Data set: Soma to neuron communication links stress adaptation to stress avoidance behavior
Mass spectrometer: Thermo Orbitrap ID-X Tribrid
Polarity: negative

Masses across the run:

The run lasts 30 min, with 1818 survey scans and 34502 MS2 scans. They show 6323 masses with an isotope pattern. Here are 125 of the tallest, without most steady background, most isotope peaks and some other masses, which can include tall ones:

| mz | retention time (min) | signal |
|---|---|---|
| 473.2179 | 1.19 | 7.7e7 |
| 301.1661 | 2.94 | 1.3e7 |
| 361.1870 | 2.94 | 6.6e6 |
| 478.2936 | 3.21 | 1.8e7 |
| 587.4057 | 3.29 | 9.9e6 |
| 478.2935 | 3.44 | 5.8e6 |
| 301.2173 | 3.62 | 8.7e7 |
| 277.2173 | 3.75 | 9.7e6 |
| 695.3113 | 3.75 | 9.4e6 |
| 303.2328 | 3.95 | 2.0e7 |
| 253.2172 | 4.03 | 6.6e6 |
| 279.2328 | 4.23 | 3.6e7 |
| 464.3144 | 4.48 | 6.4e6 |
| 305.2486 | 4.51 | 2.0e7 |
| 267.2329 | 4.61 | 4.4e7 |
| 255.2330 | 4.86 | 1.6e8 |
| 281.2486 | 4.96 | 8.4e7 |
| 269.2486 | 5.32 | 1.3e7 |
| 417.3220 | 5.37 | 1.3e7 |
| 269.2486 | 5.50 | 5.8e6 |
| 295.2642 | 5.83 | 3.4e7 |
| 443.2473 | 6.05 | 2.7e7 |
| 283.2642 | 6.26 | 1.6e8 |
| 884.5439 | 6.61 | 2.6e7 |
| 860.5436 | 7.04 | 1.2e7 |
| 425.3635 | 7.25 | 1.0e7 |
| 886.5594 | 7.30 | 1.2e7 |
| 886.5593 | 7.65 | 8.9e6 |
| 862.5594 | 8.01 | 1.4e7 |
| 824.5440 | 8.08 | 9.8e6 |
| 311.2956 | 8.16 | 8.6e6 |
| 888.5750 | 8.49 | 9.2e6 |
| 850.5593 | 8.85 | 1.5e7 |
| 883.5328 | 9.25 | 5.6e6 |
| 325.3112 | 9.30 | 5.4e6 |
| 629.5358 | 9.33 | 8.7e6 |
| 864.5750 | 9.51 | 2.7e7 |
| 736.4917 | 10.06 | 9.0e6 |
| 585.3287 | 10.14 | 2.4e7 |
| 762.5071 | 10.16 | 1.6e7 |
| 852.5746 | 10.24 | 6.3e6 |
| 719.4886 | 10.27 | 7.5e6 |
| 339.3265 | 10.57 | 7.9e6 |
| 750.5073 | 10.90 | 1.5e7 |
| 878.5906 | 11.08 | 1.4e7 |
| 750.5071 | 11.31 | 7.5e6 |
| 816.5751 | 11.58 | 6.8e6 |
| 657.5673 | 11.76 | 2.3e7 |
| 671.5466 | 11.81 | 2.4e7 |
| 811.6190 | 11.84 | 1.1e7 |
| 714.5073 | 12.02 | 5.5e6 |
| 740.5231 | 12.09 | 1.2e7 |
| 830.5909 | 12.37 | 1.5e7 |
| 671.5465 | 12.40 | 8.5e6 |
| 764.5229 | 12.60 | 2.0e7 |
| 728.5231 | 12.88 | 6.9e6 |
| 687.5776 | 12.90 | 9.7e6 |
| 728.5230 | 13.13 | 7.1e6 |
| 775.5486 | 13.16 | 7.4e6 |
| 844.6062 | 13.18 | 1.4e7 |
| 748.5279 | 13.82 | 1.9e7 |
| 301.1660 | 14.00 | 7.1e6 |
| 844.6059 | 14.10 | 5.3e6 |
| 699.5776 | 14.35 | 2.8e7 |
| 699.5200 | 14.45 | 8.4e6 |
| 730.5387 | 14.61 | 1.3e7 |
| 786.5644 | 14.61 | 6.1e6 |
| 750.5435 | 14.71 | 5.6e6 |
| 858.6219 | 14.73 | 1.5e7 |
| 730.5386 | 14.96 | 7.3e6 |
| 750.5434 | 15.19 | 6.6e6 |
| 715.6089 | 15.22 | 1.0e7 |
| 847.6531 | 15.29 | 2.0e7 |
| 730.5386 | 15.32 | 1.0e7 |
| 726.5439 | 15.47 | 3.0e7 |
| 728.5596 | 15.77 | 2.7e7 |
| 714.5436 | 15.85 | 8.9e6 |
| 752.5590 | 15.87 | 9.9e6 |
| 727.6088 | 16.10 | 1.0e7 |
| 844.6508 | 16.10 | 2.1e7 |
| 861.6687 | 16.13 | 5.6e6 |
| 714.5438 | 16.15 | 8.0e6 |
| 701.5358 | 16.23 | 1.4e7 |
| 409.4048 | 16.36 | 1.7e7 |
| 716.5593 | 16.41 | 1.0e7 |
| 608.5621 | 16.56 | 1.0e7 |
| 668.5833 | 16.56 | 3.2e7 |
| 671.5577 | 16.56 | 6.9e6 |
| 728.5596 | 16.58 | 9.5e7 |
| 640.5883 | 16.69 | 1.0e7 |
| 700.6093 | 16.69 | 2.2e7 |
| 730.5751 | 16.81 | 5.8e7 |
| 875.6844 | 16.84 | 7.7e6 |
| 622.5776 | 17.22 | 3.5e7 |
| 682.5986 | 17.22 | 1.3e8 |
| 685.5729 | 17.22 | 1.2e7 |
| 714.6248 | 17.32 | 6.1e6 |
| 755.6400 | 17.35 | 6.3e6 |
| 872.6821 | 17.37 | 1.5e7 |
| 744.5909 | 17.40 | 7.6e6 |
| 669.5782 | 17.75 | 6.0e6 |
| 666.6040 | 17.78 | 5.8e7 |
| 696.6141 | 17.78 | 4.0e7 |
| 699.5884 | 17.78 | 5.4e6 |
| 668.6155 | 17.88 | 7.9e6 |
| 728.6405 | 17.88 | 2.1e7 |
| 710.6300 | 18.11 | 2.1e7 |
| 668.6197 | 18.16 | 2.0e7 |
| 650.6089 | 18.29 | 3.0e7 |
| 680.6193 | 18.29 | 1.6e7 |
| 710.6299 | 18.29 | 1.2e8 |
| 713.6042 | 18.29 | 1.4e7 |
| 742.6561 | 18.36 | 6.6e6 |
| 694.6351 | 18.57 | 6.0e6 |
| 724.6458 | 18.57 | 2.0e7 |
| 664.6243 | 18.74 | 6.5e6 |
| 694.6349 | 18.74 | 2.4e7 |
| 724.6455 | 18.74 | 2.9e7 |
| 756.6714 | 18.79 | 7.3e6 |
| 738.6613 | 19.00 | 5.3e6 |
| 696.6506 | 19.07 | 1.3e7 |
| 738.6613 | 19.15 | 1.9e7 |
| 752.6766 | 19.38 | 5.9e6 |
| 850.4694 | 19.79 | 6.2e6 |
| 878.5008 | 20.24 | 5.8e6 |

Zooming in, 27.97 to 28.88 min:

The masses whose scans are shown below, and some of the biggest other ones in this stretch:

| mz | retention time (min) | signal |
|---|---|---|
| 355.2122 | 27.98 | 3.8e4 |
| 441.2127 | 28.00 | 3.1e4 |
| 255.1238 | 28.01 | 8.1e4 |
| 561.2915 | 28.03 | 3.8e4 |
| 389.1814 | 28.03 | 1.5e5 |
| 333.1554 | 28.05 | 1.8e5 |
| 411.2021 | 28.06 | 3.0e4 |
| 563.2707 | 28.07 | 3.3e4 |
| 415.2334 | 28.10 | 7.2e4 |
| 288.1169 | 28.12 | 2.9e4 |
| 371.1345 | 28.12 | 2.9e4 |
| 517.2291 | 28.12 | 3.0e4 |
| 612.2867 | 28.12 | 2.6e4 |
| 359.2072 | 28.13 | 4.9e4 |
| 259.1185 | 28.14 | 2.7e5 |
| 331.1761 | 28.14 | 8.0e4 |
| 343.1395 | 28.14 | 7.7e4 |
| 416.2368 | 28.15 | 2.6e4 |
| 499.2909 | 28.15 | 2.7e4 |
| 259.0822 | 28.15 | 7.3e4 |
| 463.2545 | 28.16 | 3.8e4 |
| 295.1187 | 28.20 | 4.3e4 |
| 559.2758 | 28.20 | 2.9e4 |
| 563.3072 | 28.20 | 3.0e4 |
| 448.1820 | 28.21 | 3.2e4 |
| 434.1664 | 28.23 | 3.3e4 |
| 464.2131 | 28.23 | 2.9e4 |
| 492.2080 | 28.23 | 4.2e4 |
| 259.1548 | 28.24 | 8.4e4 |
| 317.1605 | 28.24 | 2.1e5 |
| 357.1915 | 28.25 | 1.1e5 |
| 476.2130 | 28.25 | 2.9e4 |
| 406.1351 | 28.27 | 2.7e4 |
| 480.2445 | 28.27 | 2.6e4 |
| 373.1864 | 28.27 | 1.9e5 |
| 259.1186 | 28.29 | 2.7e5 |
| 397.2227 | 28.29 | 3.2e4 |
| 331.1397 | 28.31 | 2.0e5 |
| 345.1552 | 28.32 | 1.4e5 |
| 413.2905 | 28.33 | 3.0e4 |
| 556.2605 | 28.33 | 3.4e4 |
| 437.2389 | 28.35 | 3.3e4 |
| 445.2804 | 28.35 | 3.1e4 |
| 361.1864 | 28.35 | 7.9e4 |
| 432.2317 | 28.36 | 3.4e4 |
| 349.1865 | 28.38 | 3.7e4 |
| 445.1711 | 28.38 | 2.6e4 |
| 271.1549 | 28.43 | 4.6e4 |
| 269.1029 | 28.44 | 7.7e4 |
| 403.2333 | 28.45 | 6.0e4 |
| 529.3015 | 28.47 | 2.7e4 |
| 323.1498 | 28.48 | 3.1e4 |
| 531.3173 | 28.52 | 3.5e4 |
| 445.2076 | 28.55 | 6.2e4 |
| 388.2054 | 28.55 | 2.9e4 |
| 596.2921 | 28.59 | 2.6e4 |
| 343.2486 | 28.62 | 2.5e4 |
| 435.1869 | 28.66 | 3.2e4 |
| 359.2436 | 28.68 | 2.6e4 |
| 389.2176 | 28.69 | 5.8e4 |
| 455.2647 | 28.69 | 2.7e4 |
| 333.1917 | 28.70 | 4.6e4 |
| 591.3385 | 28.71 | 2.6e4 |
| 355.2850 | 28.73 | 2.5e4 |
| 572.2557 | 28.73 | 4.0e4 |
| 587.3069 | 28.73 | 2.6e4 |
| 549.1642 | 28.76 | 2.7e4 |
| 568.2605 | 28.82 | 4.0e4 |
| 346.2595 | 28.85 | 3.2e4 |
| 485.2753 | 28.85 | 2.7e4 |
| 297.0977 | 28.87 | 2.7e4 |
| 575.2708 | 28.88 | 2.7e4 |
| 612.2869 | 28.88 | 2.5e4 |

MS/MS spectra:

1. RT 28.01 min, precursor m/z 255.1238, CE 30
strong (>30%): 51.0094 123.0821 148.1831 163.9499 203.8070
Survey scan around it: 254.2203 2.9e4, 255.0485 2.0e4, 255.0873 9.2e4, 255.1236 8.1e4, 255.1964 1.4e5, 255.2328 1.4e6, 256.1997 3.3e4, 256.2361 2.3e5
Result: Best ion formula, uncertain: C13H19O5-. This scan alone may not settle the call. The spectrum may be mixed.

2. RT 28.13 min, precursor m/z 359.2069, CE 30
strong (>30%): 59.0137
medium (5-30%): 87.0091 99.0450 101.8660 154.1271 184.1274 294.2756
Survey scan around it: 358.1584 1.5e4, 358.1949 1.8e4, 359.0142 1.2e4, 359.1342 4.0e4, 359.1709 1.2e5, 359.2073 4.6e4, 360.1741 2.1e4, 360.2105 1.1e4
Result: The ion is C18H31O7-. Confidence 0.96.
Assigned peaks:
59.0137 = C2H3O2-
87.0091 = C3H3O3-
99.0450 = C5H7O2-

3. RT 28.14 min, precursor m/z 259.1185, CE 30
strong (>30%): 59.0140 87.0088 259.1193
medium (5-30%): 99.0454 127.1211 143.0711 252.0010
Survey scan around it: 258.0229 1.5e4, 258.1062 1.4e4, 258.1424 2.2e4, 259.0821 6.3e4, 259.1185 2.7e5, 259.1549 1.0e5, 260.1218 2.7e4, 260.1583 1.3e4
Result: The ion is C12H19O6-. Confidence 1.00.
Assigned peaks:
59.0140 = C2H3O2-
87.0088 = C3H3O3-
99.0454 = C5H7O2-
143.0711 = C7H11O3-
259.1193 = C12H19O6- precursor

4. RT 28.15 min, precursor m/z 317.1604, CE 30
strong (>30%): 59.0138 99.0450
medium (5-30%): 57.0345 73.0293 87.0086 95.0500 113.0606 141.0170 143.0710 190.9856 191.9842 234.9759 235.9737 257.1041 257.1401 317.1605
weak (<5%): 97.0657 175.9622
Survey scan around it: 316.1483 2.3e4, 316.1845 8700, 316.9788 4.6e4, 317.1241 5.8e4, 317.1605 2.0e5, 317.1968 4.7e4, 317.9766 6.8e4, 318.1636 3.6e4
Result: Best ion formula, uncertain: C15H25O7-. Confidence 0.84.
Assigned peaks:
57.0345 = C3H5O-
59.0138 = C2H3O2-
73.0293 = C3H5O2-
87.0086 = C3H3O3-
95.0500 = C6H7O-
97.0657 = C6H9O-
99.0450 = C5H7O2-
113.0606 = C6H9O2-
143.0710 = C7H11O3-
257.1041 = C12H17O6-
257.1401 = C13H21O5-
317.1605 = C15H25O7- precursor

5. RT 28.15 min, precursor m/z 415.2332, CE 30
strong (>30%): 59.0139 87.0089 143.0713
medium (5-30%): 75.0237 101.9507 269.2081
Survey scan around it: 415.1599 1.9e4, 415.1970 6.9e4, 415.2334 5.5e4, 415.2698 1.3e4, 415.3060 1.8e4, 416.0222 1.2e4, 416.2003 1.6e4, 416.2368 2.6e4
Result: The ion is C21H35O8-. Confidence 0.98.
Assigned peaks:
59.0139 = C2H3O2-
87.0089 = C3H3O3-
143.0713 = C7H11O3-

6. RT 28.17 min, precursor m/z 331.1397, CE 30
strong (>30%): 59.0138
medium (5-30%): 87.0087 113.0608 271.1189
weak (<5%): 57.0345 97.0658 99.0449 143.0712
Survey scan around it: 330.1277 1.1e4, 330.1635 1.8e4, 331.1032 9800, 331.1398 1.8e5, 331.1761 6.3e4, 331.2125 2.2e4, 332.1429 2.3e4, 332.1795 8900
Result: The ion is C15H23O8-. Confidence 1.00.
Assigned peaks:
59.0138 = C2H3O2-
87.0087 = C3H3O3-
97.0658 = C6H9O-
99.0449 = C5H7O2-
113.0608 = C6H9O2-
271.1189 = C13H19O6-

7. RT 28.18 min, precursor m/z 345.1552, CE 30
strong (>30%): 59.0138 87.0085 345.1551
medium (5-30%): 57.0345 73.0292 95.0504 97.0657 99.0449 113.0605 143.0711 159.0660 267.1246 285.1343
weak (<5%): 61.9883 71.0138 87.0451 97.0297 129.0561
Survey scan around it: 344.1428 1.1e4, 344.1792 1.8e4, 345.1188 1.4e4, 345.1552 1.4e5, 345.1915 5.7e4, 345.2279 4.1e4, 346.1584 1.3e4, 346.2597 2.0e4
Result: The ion is C16H25O8-. Confidence 0.97.
Assigned peaks:
57.0345 = C3H5O-
59.0138 = C2H3O2-
71.0138 = C3H3O2-
73.0292 = C3H5O2-
87.0085 = C3H3O3-
87.0451 = C4H7O2-
95.0504 = C6H7O-
97.0657 = C6H9O-
99.0449 = C5H7O2-
113.0605 = C6H9O2-
143.0711 = C7H11O3-
159.0660 = C7H11O4-
267.1246 = C14H19O5-
285.1343 = C14H21O6-
345.1551 = C16H25O8- precursor

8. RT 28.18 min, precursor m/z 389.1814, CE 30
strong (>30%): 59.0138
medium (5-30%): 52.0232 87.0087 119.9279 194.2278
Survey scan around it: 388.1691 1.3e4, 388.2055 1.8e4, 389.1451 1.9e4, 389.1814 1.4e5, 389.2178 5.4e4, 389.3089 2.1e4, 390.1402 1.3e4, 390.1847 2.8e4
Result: The ion is C18H29O9-. Confidence 0.90.
Assigned peaks:
59.0138 = C2H3O2-
87.0087 = C3H3O3-

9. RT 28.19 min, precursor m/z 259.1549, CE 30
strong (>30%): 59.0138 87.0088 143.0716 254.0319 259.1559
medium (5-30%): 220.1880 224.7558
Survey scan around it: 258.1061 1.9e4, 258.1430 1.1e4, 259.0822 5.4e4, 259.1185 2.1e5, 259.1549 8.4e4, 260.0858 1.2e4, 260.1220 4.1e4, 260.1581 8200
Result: The ion is C13H23O5-. Confidence 0.99.
Assigned peaks:
59.0138 = C2H3O2-
87.0088 = C3H3O3-
143.0716 = C7H11O3-
259.1559 = C13H23O5- precursor

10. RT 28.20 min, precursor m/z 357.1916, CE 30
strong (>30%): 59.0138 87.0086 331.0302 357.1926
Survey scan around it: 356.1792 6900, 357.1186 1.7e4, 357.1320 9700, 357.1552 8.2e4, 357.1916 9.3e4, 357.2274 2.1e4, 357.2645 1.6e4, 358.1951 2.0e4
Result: The ion is C18H29O7-. Confidence 0.93.
Assigned peaks:
59.0138 = C2H3O2-
87.0086 = C3H3O3-
357.1926 = C18H29O7- precursor

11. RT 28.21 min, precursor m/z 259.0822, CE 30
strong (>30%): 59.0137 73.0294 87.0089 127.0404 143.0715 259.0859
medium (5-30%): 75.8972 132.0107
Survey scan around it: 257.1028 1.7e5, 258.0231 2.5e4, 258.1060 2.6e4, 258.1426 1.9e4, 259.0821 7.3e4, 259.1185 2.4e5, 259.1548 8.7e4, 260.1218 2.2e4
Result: The ion is C11H15O7-. Confidence 0.99.
Assigned peaks:
59.0137 = C2H3O2-
73.0294 = C3H5O2-
87.0089 = C3H3O3-
127.0404 = C6H7O3-
143.0715 = C7H11O3-

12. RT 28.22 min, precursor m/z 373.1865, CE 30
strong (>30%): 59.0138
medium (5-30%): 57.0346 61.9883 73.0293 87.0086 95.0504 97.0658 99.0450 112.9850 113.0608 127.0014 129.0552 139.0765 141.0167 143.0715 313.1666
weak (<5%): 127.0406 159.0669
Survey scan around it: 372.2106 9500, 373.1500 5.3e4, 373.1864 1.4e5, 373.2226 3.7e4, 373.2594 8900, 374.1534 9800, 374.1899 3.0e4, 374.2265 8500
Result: The ion is C18H29O8-. Confidence 0.97.
Assigned peaks:
57.0346 = C3H5O-
59.0138 = C2H3O2-
73.0293 = C3H5O2-
87.0086 = C3H3O3-
95.0504 = C6H7O-
97.0658 = C6H9O-
99.0450 = C5H7O2-
113.0608 = C6H9O2-
129.0552 = C6H9O3-
139.0765 = C8H11O2-
143.0715 = C7H11O3-
313.1666 = C16H25O6-

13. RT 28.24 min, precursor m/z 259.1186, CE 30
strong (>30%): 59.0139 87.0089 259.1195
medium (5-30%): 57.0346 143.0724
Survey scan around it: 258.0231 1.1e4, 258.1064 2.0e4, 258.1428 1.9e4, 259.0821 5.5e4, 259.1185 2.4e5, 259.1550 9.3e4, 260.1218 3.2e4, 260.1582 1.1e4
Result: The ion is C12H19O6-. Confidence 0.99.
Assigned peaks:
57.0346 = C3H5O-
59.0139 = C2H3O2-
87.0089 = C3H3O3-
143.0724 = C7H11O3-
259.1195 = C12H19O6- precursor

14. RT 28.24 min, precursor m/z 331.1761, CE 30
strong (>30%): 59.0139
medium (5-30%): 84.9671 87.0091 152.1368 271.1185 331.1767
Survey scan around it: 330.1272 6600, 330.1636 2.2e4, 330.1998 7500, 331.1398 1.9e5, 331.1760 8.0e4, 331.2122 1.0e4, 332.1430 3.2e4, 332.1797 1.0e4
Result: The ion is C16H27O7-. Confidence 0.98.
Assigned peaks:
59.0139 = C2H3O2-
87.0091 = C3H3O3-
271.1185 = C13H19O6-
331.1767 = C16H27O7- precursor

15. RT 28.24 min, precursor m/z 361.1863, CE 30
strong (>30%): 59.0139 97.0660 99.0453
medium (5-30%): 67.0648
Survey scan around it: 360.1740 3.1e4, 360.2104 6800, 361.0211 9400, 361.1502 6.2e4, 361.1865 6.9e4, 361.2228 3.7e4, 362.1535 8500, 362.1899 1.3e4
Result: The ion is C17H29O8-. Confidence 0.99.
Assigned peaks:
59.0139 = C2H3O2-
97.0660 = C6H9O-
99.0453 = C5H7O2-

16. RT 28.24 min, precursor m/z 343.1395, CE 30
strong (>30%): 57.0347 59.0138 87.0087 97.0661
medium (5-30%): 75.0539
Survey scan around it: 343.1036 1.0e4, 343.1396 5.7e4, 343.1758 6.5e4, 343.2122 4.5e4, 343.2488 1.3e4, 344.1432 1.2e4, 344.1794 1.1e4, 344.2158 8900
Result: The ion is C16H23O8-. Confidence 0.97.
Assigned peaks:
57.0347 = C3H5O-
59.0138 = C2H3O2-
87.0087 = C3H3O3-
97.0661 = C6H9O-

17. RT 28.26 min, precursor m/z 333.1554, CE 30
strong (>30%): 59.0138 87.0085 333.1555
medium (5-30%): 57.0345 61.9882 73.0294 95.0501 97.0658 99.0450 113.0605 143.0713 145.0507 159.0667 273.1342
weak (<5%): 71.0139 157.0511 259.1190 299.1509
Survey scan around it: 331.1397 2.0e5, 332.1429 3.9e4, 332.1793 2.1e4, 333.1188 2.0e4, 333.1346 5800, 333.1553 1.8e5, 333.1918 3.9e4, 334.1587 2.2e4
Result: The ion is C15H25O8-. Confidence 0.93.
Assigned peaks:
57.0345 = C3H5O-
59.0138 = C2H3O2-
71.0139 = C3H3O2-
73.0294 = C3H5O2-
87.0085 = C3H3O3-
95.0501 = C6H7O-
97.0658 = C6H9O-
99.0450 = C5H7O2-
113.0605 = C6H9O2-
143.0713 = C7H11O3-
145.0507 = C6H9O4-
157.0511 = C7H9O4-
159.0667 = C7H11O4-
259.1190 = C12H19O6-
273.1342 = C13H21O6-
333.1555 = C15H25O8- precursor

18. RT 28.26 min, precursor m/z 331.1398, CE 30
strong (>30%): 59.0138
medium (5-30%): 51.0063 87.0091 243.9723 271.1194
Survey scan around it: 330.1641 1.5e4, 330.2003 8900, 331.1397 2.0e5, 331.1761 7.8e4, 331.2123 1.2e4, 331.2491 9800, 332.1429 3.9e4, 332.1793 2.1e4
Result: The ion is C15H23O8-. Confidence 0.99.
Assigned peaks:
59.0138 = C2H3O2-
87.0091 = C3H3O3-
271.1194 = C13H19O6-

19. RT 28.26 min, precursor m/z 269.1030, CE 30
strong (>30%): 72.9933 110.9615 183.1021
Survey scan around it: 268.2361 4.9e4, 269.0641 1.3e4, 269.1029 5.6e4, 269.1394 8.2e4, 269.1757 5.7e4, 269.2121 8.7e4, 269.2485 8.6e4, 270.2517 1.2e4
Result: The ion is C13H17O6-. Confidence 0.91.
Assigned peaks:
72.9933 = C2HO3-
183.1021 = C10H15O3-

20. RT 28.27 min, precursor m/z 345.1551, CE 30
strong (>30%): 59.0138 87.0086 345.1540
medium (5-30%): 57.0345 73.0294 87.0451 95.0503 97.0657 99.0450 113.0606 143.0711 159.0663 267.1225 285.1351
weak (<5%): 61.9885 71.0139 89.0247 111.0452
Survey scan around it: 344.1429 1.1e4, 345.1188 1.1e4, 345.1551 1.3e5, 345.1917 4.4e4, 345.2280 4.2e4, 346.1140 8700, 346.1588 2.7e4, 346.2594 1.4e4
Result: The ion is C16H25O8-. Confidence 0.97.
Assigned peaks:
57.0345 = C3H5O-
59.0138 = C2H3O2-
73.0294 = C3H5O2-
87.0086 = C3H3O3-
87.0451 = C4H7O2-
95.0503 = C6H7O-
97.0657 = C6H9O-
99.0450 = C5H7O2-
113.0606 = C6H9O2-
143.0711 = C7H11O3-
159.0663 = C7H11O4-
285.1351 = C14H21O6-
345.1540 = C16H25O8- precursor

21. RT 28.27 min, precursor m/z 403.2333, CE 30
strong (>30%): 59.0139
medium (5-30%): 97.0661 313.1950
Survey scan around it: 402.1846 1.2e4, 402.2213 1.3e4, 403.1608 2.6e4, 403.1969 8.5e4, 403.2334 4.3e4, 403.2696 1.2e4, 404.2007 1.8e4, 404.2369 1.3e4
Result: The ion is C20H35O8-. Confidence 0.94.
Assigned peaks:
59.0139 = C2H3O2-
97.0661 = C6H9O-

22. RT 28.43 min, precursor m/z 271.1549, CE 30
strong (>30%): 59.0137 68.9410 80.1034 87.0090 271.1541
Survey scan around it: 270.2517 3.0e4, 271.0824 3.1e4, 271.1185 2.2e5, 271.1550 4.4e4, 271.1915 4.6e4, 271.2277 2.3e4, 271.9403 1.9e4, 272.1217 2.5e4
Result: The ion is C14H23O5-. Confidence 0.92.
Assigned peaks:
59.0137 = C2H3O2-
87.0090 = C3H3O3-
271.1541 = C14H23O5- precursor

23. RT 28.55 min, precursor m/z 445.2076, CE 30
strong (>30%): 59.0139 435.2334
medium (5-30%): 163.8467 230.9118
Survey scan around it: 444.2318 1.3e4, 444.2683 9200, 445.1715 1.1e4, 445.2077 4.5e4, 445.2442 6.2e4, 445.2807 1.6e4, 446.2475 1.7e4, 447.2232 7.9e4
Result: The ion is C21H33O10-. Another ion of the same compound would help confirm this. Confidence 0.90.
Assigned peaks:
59.0139 = C2H3O2-

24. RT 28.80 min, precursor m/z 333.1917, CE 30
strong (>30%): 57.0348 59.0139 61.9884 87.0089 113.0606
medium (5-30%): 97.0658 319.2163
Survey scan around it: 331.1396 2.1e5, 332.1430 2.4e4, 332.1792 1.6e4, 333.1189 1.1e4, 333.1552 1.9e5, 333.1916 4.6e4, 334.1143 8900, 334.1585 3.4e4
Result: The ion is C16H29O7-. This scan alone may not settle the call. Confidence 0.93. The spectrum may be mixed.
Assigned peaks:
57.0348 = C3H5O-
59.0139 = C2H3O2-
87.0089 = C3H3O3-
97.0658 = C6H9O-
113.0606 = C6H9O2-

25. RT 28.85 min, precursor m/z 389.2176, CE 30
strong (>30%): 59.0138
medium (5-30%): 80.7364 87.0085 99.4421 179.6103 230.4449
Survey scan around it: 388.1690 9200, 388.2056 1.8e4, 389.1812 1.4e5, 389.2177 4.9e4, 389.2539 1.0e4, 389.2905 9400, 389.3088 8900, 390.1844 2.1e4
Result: The ion is C19H33O8-. Confidence 0.96. The spectrum may be mixed.
Assigned peaks:
59.0138 = C2H3O2-
87.0085 = C3H3O3-

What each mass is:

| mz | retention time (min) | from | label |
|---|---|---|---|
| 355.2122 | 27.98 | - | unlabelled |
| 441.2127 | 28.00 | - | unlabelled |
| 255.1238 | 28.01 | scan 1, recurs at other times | tentatively C13H19O5- (the spectrum may be mixed) (perhaps background, or a peak's tail) |
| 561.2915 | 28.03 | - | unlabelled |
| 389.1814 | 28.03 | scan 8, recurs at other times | C18H29O9- (perhaps background, or a peak's tail) |
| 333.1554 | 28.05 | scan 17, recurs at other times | C15H25O8- (perhaps background, or a peak's tail) |
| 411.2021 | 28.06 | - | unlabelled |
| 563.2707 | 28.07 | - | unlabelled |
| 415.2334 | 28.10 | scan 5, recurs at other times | C21H35O8- (perhaps background, or a peak's tail) |
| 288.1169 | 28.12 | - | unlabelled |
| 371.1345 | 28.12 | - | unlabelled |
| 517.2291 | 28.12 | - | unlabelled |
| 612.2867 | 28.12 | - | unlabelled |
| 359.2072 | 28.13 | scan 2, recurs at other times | C18H31O7- (perhaps background, or a peak's tail) |
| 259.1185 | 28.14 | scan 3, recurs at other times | C12H19O6- (perhaps background, or a peak's tail) |
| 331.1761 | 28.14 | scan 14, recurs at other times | C16H27O7- (perhaps background, or a peak's tail) |
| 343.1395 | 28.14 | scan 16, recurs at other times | C16H23O8- (perhaps background, or a peak's tail) |
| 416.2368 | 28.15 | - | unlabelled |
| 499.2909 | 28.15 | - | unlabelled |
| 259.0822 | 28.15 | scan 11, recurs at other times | C11H15O7- (perhaps background, or a peak's tail) |
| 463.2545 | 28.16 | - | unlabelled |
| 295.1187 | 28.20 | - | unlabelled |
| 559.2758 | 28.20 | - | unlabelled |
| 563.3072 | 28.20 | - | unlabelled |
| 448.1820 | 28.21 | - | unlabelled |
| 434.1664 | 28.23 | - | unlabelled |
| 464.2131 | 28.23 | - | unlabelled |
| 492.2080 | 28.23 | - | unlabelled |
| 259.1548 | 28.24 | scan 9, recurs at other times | C13H23O5- (perhaps background, or a peak's tail) |
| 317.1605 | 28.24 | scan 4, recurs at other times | tentatively C15H25O7- (perhaps background, or a peak's tail) |
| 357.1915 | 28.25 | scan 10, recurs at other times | C18H29O7- (perhaps background, or a peak's tail) |
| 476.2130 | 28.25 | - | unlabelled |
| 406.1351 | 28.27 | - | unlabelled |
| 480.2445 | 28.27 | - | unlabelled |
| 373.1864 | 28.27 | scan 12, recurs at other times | C18H29O8- (perhaps background, or a peak's tail) |
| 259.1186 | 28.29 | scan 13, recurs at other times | C12H19O6- (perhaps background, or a peak's tail) |
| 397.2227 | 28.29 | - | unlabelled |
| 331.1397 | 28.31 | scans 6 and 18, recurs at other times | C15H23O8- (perhaps background, or a peak's tail) |
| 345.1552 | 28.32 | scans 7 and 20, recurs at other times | C16H25O8- (perhaps background, or a peak's tail) |
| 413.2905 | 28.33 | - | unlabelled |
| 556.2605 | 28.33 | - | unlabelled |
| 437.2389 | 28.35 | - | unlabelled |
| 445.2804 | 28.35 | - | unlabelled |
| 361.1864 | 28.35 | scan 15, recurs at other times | C17H29O8- (perhaps background, or a peak's tail) |
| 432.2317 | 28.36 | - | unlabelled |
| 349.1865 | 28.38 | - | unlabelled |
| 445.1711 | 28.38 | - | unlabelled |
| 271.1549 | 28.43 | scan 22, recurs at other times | C14H23O5- (perhaps background, or a peak's tail) |
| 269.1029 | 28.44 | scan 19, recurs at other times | C13H17O6- (perhaps background, or a peak's tail) |
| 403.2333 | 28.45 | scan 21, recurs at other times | C20H35O8- (perhaps background, or a peak's tail) |
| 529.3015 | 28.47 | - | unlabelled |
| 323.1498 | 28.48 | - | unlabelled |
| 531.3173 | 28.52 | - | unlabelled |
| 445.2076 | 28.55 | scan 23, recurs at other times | probably C21H33O10- (perhaps background, or a peak's tail) |
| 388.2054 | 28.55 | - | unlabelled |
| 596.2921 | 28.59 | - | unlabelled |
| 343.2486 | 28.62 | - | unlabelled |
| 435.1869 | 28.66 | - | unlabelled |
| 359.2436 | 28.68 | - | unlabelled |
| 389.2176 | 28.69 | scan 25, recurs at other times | C19H33O8- (the spectrum may be mixed) (perhaps background, or a peak's tail) |
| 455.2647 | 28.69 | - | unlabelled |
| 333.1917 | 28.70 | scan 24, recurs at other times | probably C16H29O7- (the spectrum may be mixed) (perhaps background, or a peak's tail) |
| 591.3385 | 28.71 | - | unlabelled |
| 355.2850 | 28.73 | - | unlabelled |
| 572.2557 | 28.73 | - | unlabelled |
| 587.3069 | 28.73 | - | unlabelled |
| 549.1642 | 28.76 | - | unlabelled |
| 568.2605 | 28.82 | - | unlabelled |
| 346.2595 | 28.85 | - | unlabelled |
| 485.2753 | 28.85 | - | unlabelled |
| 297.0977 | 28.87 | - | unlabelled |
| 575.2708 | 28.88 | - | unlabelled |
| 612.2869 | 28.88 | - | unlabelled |